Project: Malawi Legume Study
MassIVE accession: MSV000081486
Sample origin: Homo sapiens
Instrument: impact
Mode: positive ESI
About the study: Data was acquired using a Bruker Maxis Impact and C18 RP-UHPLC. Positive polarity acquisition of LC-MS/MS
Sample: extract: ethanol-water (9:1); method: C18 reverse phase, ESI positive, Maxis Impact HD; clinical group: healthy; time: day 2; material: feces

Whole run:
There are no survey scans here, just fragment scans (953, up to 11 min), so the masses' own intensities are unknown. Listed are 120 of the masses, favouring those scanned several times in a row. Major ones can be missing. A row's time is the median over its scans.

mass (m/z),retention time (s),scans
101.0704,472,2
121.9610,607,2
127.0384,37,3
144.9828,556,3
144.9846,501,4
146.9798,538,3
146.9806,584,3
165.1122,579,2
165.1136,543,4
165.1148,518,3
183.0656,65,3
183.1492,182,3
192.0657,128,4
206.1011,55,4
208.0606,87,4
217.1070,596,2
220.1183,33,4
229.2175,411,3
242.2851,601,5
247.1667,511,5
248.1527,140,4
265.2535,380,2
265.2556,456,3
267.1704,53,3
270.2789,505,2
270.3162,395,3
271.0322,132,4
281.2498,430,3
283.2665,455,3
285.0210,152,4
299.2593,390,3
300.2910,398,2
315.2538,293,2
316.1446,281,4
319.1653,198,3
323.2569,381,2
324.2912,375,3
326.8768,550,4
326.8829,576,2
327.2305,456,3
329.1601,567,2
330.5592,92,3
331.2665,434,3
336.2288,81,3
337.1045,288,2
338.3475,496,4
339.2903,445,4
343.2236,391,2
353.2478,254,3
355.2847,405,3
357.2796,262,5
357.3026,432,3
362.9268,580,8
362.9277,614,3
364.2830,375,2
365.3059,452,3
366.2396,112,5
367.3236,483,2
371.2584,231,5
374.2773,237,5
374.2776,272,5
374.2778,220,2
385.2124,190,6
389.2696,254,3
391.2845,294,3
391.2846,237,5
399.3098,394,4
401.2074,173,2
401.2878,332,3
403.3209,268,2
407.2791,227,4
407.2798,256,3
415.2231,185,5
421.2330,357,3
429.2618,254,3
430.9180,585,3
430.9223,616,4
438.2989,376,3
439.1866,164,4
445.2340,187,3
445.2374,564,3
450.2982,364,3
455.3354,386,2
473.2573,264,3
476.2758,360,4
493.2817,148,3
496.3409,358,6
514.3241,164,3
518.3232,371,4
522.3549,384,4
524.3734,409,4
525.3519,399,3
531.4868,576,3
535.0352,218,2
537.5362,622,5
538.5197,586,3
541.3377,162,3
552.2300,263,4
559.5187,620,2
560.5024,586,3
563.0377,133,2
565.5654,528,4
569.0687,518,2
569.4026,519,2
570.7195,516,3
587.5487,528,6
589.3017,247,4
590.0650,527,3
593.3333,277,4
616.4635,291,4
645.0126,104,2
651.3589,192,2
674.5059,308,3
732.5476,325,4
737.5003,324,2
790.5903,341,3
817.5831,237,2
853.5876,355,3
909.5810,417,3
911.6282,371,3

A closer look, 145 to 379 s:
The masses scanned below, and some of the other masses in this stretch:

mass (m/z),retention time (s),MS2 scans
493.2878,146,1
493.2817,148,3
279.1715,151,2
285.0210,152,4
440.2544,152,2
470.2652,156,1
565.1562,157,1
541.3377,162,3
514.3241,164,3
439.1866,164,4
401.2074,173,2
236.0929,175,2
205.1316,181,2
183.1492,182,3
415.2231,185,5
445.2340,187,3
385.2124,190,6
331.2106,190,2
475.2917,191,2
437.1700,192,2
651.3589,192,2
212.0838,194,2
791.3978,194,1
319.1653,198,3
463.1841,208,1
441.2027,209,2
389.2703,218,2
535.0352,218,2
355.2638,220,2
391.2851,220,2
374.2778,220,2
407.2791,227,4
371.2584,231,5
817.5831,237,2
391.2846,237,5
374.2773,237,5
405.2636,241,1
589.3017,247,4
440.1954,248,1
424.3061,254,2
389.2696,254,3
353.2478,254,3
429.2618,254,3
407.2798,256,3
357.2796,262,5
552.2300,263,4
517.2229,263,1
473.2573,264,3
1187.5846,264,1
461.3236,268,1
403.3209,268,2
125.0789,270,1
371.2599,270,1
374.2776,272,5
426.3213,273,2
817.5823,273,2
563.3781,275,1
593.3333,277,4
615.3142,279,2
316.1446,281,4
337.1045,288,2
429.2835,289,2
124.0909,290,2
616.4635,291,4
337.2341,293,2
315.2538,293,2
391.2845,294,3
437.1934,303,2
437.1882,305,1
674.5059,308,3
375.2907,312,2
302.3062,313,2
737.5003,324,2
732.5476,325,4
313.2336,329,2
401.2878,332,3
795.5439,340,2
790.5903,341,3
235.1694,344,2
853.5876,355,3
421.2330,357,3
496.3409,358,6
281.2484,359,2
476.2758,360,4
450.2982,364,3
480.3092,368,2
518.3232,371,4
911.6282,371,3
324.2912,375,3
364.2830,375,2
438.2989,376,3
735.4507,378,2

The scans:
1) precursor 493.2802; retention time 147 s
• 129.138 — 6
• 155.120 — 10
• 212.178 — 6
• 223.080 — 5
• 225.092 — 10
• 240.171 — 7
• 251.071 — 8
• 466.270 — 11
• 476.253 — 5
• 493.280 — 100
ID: Precursor loses NH3 to 476.253, HCN to 466.270. Tentatively O=C1C2c3cc(ccc3OC2c2ccc(O)cc2)C2CC(O)=NCCCN1CCCCNCCCN2 or a related isomer (C28H36N4O4, [M+H]+). This scan alone may not settle the call.
Chance of each structure for C28H36N4O4 [M+H]+: 34% O=C1C2c3cc(ccc3OC2c2ccc(O)cc2)C2CC(O)=NCCCN1CCCCNCCCN2 | 10% O=C1CC2NCCCNCCCCN(CCCN1)C(=O)C1c3c(cccc32)OC1c1ccc(O)cc1 | 5% O=C1CC2NCCCNCCCCN(CCCN1)C(=O)C=Cc1ccc(O)c(c1)Oc1ccc2cc1 | 51% other

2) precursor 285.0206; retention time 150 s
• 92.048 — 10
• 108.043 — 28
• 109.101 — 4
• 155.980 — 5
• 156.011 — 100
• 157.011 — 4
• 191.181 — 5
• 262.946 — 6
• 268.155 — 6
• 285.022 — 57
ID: Fragments: 156.011 C6H6NO2S+, 92.048 C6H6N+. Likely Sulfachloropyridazine, Nc1ccc(S(=O)(=O)Nc2ccc(Cl)nn2)cc1 (C10H9ClN4O2S, [M+H]+). Likely class: Benzene and substituted derivatives.
Chance of each structure for C10H9ClN4O2S [M+H]+: 84% Sulfachloropyridazine, Nc1ccc(S(=O)(=O)Nc2ccc(Cl)nn2)cc1 | 4% Sulfaclozine, Nc1ccc(S(=O)(=O)Nc2cncc(Cl)n2)cc1 | 12% other

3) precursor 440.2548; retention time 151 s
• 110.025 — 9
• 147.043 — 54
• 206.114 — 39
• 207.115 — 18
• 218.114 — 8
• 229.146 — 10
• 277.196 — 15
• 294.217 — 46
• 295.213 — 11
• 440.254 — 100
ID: Ion C25H34N3O4+, likely [M+H]+ of C25H33N3O4; structure open.
Chance of each structure for C25H33N3O4 [M+H]+: 17% O=C(C=Cc1ccc(O)cc1)NCCCCNCCCNC(=O)CCc1ccc(O)cc1 (in silico) | 83% other

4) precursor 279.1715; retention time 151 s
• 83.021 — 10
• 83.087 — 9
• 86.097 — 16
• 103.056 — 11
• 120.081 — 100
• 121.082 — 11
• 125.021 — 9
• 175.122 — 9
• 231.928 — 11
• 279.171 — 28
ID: Tentatively Phenylalanylisoleucine, CCC(C)C(NC(=O)C(N)Cc1ccccc1)C(=O)O or a related isomer (C15H22N2O3, [M+H]+). Likely class: Carboxylic acids and derivatives.

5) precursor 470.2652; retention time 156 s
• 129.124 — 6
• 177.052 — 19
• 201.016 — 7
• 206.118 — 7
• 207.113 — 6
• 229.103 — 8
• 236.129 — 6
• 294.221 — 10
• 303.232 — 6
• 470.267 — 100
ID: Tentative composition C26H36N3O5+. This scan alone may not settle the call.

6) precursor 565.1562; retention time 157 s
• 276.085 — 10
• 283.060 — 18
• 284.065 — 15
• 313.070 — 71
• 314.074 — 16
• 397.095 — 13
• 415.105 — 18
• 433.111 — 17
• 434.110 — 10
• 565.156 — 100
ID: Precursor loses C5H8O4 to 433.111. Ion C26H29O14+, likely [M+H]+ of C26H28O14; structure open.

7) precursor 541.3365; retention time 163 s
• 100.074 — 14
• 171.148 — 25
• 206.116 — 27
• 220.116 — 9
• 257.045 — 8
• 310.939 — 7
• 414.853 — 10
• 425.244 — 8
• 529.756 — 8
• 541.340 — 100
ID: Tentative composition C30H45N4O5+. This scan alone may not settle the call.

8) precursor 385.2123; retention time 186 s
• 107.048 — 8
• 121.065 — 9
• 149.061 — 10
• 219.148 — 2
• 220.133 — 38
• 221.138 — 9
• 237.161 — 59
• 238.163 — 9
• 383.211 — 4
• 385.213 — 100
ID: Assigned ions: 237.161 C13H21N2O2+, 220.133 C13H18NO2+, 149.061 C9H9O2+. The ion is C22H29N2O4+.

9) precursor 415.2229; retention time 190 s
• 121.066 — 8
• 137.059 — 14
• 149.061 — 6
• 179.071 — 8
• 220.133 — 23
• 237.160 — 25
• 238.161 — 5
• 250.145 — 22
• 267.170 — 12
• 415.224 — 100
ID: Ion C23H31N2O5+, likely [M+H]+ of C23H30N2O5; structure open. Likely class: Phenols.
Chance of each structure for C23H30N2O5 [M+H]+: 20% COc1cc(CCC(=O)NCCCCNC(=O)CCc2ccc(O)cc2)ccc1O (in silico) | 80% other

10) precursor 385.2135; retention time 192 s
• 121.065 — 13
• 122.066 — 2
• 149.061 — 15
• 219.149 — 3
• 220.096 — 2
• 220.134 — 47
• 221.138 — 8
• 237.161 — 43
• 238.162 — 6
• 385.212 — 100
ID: Assigned product ions: 237.161 C13H21N2O2+, 220.134 C13H18NO2+, 149.061 C9H9O2+, 121.065 C8H9O+. The ion is C22H29N2O4+.

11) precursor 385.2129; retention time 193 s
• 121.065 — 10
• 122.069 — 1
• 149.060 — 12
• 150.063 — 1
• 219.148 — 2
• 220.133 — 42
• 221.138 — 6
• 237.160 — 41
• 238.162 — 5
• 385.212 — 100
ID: Fragments: 237.160 C13H21N2O2+, 220.133 C13H18NO2+, 149.060 C9H9O2+. The ion is C22H29N2O4+.

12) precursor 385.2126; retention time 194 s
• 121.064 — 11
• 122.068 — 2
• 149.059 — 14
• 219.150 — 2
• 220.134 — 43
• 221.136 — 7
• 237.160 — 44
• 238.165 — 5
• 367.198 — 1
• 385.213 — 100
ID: The ion is C22H29N2O4+.

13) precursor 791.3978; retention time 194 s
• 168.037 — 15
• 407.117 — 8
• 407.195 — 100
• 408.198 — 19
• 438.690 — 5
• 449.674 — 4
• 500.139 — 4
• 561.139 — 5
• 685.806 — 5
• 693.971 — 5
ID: Ion C44H56N4NaO8+, likely [2M+Na]+ of C22H28N2O4; structure open. This ion alone may not settle the call.

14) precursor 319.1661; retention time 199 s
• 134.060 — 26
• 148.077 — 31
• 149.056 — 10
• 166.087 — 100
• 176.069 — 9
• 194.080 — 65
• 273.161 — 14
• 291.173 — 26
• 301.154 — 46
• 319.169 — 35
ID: Ion C17H23N2O4+, likely [M+H]+ of C17H22N2O4; structure open.

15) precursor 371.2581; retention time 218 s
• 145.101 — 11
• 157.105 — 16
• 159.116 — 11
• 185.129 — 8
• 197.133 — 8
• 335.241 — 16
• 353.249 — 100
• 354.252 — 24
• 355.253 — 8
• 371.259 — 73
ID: Assigned product ions: 353.249 C24H33O2+, 159.116 C12H15+. The ion is C24H35O3+.

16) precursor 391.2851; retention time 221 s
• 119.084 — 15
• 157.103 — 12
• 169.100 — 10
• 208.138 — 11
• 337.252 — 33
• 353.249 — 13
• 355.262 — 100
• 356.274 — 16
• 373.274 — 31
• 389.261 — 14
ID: The ion is C24H39O4+. Likely class: Steroids and steroid derivatives.

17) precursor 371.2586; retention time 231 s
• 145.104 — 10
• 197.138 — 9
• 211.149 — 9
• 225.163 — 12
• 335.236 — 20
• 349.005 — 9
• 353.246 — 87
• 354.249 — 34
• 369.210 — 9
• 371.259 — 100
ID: Peaks explained: 353.246 C24H33O2+, 335.236 C24H31O+, 225.163 C17H21+, 211.149 C16H19+. The ion is C24H35O3+.

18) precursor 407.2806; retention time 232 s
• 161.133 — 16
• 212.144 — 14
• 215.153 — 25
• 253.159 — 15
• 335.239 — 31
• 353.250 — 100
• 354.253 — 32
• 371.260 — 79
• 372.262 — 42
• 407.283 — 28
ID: Peaks explained: 371.260 C24H35O3+, 353.250 C24H33O2+. The ion is C24H39O5+. Likely class: Steroids and steroid derivatives.

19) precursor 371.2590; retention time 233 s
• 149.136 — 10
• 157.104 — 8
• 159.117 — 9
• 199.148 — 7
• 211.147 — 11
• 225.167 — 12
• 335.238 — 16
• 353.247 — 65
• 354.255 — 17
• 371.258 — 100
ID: Assigned ions: 353.247 C24H33O2+, 335.238 C24H31O+. The ion is C24H35O3+.

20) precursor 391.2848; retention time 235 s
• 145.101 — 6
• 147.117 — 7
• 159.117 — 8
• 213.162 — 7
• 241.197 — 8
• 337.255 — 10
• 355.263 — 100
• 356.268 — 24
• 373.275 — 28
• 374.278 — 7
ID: Fragments: 373.275 C24H37O3+, 355.263 C24H35O2+. The ion is C24H39O4+. Likely class: Steroids and steroid derivatives.

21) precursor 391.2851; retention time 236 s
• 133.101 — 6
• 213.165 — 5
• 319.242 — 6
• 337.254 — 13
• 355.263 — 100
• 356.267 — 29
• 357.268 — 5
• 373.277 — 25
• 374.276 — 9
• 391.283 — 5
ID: The ion is C24H39O4+. Likely class: Steroids and steroid derivatives.

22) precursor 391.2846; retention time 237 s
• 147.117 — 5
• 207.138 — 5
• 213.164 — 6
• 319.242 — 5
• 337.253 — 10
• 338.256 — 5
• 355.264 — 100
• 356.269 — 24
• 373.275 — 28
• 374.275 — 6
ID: The ion is C24H39O4+. Likely class: Steroids and steroid derivatives.

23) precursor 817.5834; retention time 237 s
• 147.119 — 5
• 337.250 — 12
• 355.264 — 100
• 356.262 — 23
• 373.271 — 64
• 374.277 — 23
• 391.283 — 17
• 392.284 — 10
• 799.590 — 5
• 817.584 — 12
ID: Assigned product ions: 391.283 C24H39O4+, 373.271 C24H37O3+, 355.264 C24H35O2+. The ion is C48H81O10+. Likely class: Steroids and steroid derivatives.

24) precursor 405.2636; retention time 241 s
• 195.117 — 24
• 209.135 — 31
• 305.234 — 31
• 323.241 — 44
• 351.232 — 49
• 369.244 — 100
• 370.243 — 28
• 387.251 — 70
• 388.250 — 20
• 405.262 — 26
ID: The ion is C24H37O5+. Likely class: Steroids and steroid derivatives.

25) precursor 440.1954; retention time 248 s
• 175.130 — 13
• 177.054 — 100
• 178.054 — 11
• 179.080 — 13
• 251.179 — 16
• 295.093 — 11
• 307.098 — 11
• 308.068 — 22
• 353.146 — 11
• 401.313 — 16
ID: Tentative composition C21H30NO9+. This scan alone may not settle the call.

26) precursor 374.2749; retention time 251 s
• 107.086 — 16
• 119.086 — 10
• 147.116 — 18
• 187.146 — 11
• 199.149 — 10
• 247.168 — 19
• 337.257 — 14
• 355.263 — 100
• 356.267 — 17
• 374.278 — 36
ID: Small ions: 119.086 C9H11+, 107.086 C8H11+.

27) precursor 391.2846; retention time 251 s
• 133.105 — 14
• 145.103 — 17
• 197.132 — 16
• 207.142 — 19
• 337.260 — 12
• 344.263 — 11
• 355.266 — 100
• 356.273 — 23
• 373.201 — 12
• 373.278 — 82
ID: The ion is C24H39O4+.

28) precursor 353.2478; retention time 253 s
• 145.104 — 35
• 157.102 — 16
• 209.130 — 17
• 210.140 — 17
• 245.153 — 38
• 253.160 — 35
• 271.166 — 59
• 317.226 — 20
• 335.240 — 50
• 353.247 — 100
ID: Precursor loses 2 H2O to 317.226. The ion is C24H33O2+. This scan alone may not settle the call.

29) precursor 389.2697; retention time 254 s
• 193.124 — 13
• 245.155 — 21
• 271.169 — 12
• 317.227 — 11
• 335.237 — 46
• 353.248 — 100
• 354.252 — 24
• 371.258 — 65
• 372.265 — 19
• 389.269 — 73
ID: The ion is C24H37O4+. Likely class: Steroids and steroid derivatives. May be an in-source fragment.

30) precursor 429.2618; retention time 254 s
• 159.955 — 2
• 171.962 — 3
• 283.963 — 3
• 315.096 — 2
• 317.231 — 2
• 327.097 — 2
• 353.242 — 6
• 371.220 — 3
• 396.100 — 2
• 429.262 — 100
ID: Tentative composition C24H38NaO5+.

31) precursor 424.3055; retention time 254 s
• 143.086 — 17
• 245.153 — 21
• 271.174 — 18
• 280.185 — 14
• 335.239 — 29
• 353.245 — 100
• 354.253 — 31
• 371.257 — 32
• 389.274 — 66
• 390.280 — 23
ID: The ion is C24H42NO5+.

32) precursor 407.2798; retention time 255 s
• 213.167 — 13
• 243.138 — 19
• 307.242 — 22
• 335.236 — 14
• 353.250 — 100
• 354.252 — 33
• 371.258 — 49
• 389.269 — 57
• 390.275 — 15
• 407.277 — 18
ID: Tentative: 3-alpha-7-beta-12-keto (C24H38O5, [M+H]+), CC(CCC(=O)O)C1CCC2C3C(O)CC4CC(O)CCC4(C)C3CC(=O)C12C, or a close isomer. (Steroids and steroid derivatives)

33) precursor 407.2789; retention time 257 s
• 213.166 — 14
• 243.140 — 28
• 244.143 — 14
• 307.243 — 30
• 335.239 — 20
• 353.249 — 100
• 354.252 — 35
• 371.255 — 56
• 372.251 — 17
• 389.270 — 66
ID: Precursor loses H2O to 389.270, 2 H2O to 371.255, 3 H2O to 353.249. The ion is C24H39O5+. Likely class: Steroids and steroid derivatives. This scan alone may not settle the call.

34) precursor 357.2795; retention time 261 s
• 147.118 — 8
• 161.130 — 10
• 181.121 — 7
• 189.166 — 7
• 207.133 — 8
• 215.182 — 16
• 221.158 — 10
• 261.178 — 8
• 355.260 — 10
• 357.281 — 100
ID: Tentative composition C24H37O2+.

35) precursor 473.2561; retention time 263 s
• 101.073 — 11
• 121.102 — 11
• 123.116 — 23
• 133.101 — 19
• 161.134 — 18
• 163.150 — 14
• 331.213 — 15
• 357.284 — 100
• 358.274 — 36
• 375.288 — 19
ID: Ion C24H41O7S+, likely [M+H]+ of C24H40O7S; structure open. Likely class: Steroids and steroid derivatives.
Chance of each structure for C24H40O7S [M+H]+: 5% CC(CCC(=O)O)C1CCC2C3CCC4CC(OS(=O)(=O)O)CCC4(C)C3CC(O)C12C | 5% Chenodeoxycholic acid sulfate, CC(CCC(=O)O)C1CCC2C3C(OS(=O)(=O)O)CC4CC(O)CCC4(C)C3CCC12C | 3% Ursodeoxycholic acid 3-sulfate, CC(CCC(=O)O)C1CCC2C3C(O)CC4CC(OS(=O)(=O)O)CCC4(C)C3CCC12C | 87% other

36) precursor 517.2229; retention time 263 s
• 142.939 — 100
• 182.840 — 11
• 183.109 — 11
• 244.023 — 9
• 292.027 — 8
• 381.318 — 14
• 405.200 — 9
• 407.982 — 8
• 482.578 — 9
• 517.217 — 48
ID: Elutes with scan 35, and together they fit one molecule, C24H40O7S, as [M+H]+ there and [M+2Na-H]+ here. From this scan alone: No confident match or formula.

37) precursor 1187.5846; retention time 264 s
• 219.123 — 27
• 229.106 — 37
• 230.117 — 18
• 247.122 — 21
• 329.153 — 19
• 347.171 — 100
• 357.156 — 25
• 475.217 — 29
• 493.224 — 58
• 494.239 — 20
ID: Ion C58H91O25+, likely [M+H]+ of C58H90O25; structure open. Likely class: Steroids and steroid derivatives.
Chance of each structure for C58H90O25 [M+H]+: 32% CC(O)C(C)C(=O)OC(C)C(C)C(=O)OC1C(C)OC(OC(=O)C23CCC(C)(C)CC2C2=CCC4C5(C)CC(O)C(OC6OC(C(=O)O)C(O)C(O)C6O)C(C)(C(=O)O)C5CCC4(C)C2(C)CC3O)C(OC2OC(C)C(O)C(O)C2O)C1O | 68% other

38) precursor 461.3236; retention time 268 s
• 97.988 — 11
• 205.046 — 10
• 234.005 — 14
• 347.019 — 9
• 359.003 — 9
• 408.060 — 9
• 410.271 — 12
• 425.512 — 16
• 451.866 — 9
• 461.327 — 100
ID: Tentative composition C28H45O5+. This scan alone may not settle the call.

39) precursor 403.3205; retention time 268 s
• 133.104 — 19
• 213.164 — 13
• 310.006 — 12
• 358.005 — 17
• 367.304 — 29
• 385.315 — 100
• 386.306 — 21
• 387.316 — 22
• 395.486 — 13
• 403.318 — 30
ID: Tentative composition C26H43O3+.

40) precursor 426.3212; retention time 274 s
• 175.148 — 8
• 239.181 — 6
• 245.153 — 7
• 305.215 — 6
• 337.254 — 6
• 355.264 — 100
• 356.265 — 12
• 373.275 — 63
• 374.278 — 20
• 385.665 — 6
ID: Ion C24H44NO5+, likely [M+NH4]+ of C24H40O5; structure open. Likely class: Steroids and steroid derivatives.
Chance of each structure for C24H40O5 [M+NH4]+: 5% avicholic acid, CC(CCC(=O)O)C1C(O)CC2C3C(O)CC4CC(O)CCC4(C)C3CCC21C | 5% 1,3,12-Trihydroxycholan-24-oic acid, CC(CCC(=O)O)C1CCC2C3CCC4CC(O)CC(O)C4(C)C3CC(O)C12C | 4% 1beta,3alpha,7alpha-Trihydroxy-5beta-cholan-24-oic Acid, CC(CCC(=O)O)C1CCC2C3C(O)CC4CC(O)CC(O)C4(C)C3CCC12C | 4% cholic acid, CC(CCC(=O)O)C1CCC2C3C(O)CC4CC(O)CCC4(C)C3CC(O)C12C | 82% other

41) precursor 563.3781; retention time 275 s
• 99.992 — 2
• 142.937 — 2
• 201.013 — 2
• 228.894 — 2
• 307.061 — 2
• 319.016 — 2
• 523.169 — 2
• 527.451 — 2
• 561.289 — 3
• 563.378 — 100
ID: Tentative composition C27H56NaO10+. This ion alone may not settle the call.

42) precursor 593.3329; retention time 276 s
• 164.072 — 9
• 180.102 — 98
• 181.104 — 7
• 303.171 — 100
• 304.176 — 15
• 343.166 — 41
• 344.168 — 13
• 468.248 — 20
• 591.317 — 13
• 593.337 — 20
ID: [M+H]+ of C33H44N4O6; best candidate, uncertain: Urobilinogen, CCC1=C(C)C(Cc2[nH]c(Cc3[nH]c(CC4NC(=O)C(C)=C4CC)c(C)c3CCC(=O)O)c(CCC(=O)O)c2C)NC1=O. Likely class: Tetrapyrroles and derivatives.
Chance of each structure for C33H44N4O6 [M+H]+: 68% Urobilinogen, CCC1=C(C)C(Cc2[nH]c(Cc3[nH]c(CC4NC(=O)C(C)=C4CC)c(C)c3CCC(=O)O)c(CCC(=O)O)c2C)NC1=O | 6% CCC1=C(C)C(Cc2[nH]c(Cc3[nH]c(CC4NC(=O)C(CC)=C4C)c(C)c3CCC(=O)O)c(CCC(=O)O)c2C)NC1=O | 26% other

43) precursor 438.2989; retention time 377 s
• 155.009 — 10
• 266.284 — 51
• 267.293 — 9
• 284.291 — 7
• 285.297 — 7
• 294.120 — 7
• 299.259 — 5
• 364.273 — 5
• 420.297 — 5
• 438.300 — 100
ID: The ion is C21H45NO6P+.

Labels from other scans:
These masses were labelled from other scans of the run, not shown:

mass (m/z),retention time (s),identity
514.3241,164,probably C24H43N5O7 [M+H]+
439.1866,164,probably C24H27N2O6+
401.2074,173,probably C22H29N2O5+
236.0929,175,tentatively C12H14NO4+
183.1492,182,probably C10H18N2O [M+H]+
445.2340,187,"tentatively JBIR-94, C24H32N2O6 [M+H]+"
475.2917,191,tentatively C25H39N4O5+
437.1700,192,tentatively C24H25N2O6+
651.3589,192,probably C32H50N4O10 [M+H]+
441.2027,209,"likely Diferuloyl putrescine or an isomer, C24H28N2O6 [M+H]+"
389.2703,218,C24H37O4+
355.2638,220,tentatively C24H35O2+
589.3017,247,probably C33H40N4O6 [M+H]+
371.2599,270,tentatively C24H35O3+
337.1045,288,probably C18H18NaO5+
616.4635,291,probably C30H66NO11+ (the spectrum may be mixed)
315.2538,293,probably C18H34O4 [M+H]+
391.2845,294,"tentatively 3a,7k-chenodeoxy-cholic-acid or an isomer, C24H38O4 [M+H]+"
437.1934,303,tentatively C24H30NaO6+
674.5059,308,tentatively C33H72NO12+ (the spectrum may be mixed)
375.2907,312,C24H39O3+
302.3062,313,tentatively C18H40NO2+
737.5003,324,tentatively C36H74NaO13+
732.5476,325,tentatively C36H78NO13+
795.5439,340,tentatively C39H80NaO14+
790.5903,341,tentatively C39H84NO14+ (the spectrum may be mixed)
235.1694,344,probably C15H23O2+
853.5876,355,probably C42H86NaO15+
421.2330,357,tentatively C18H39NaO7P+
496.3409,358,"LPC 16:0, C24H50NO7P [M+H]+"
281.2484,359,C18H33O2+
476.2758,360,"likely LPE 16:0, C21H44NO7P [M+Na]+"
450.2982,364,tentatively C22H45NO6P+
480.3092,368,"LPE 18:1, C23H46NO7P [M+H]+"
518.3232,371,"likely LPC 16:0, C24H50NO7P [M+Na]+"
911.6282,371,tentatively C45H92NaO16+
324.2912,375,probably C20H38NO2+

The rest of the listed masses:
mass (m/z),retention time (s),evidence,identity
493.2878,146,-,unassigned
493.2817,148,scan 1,"tentatively O=C1C2c3cc(ccc3OC2c2ccc(O)cc2)C2CC(O)=NCCCN1CCCCNCCCN2 or an isomer, C28H36N4O4 [M+H]+"
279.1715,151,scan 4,"tentatively Phenylalanylisoleucine or an isomer, C15H22N2O3 [M+H]+"
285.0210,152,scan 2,"likely Sulfachloropyridazine, C10H9ClN4O2S [M+H]+, often an added standard"
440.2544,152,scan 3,probably C25H33N3O4 [M+H]+
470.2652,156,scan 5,tentatively C26H36N3O5+
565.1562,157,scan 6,probably C26H28O14 [M+H]+
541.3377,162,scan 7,tentatively C30H45N4O5+
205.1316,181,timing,probably [M+Na]+ of the molecule that gives 183.1492 (C10H18N2O)
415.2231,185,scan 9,probably C23H30N2O5 [M+H]+
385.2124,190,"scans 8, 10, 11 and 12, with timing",probably [M+H]+ of the molecule that gives 791.3978 (C22H28N2O4)
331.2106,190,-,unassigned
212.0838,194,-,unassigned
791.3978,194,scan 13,probably C22H28N2O4 [2M+Na]+
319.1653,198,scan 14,probably C17H22N2O4 [M+H]+
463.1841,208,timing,probably [M+Na]+ of the molecule that gives 441.2027 (likely Diferuloyl putrescine or an isomer)
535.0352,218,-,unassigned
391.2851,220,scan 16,C24H39O4+
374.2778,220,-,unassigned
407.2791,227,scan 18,C24H39O5+
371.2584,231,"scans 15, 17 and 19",C24H35O3+
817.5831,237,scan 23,C48H81O10+
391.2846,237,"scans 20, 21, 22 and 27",C24H39O4+
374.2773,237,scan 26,unassigned
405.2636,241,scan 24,C24H37O5+
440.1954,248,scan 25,tentatively C21H30NO9+
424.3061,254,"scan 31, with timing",probably [M+NH4]+ of the molecule that gives 407.2798 (tentatively 3-alpha-7-beta-12-keto or an isomer)
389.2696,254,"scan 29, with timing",probably [M+H-H2O]+ of the molecule that gives 407.2798 (tentatively 3-alpha-7-beta-12-keto or an isomer)
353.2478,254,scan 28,probably C24H33O2+
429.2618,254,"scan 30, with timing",probably [M+Na]+ of the molecule that gives 407.2798 (tentatively 3-alpha-7-beta-12-keto or an isomer)
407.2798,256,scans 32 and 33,"tentatively 3-alpha-7-beta-12-keto or an isomer, C24H38O5 [M+H]+"
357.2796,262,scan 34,tentatively C24H37O2+
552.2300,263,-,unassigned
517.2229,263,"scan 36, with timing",probably [M+2Na-H]+ of the molecule that gives 473.2573 (C24H40O7S)
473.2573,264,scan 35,probably C24H40O7S [M+H]+
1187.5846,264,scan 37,probably C58H90O25 [M+H]+
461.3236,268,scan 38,tentatively C28H45O5+
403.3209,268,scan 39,tentatively C26H43O3+
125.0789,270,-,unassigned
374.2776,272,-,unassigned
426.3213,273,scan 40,probably C24H40O5 [M+NH4]+
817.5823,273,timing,probably [2M+H]+ of the molecule that gives 426.3213 (C24H40O5)
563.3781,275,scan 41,tentatively C27H56NaO10+
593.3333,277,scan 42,"tentatively Urobilinogen, C33H44N4O6 [M+H]+"
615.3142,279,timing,probably [M+Na]+ of the molecule that gives 593.3333 (tentatively Urobilinogen)
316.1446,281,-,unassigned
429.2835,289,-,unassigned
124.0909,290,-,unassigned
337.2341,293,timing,probably [M+Na]+ of the molecule that gives 315.2538 (C18H34O4)
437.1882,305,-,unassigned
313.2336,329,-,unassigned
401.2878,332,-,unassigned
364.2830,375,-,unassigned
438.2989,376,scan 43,C21H45NO6P+
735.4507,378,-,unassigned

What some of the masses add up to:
- At 182 s, 2 masses probably come from one molecule, C10H18N2O: 183.1492 [M+H]+ and 205.1316 [M+Na]+.
- At 194 s, 2 masses probably come from one molecule, C22H28N2O4: 791.3978 [2M+Na]+ and 385.2124 [M+H]+.
- At 209 s, 2 masses probably come from one molecule, likely Diferuloyl putrescine or an isomer (C24H28N2O6): 441.2027 [M+H]+ and 463.1841 [M+Na]+.
- At 256 s, 4 masses probably come from one molecule, tentatively 3-alpha-7-beta-12-keto or an isomer (C24H38O5): 407.2798 [M+H]+, 429.2618 [M+Na]+, 424.3061 [M+NH4]+ and 389.2696 [M+H-H2O]+.
- At 264 s, 2 masses probably come from one molecule, C24H40O7S: 473.2573 [M+H]+ and 517.2229 [M+2Na-H]+.
- At 273 s, 2 masses probably come from one molecule, C24H40O5: 426.3213 [M+NH4]+ and 817.5823 [2M+H]+.
- At 277 s, 2 masses probably come from one molecule, tentatively Urobilinogen (C33H44N4O6): 593.3333 [M+H]+ and 615.3142 [M+Na]+.
- At 293 s, 2 masses probably come from one molecule, C18H34O4: 315.2538 [M+H]+ and 337.2341 [M+Na]+.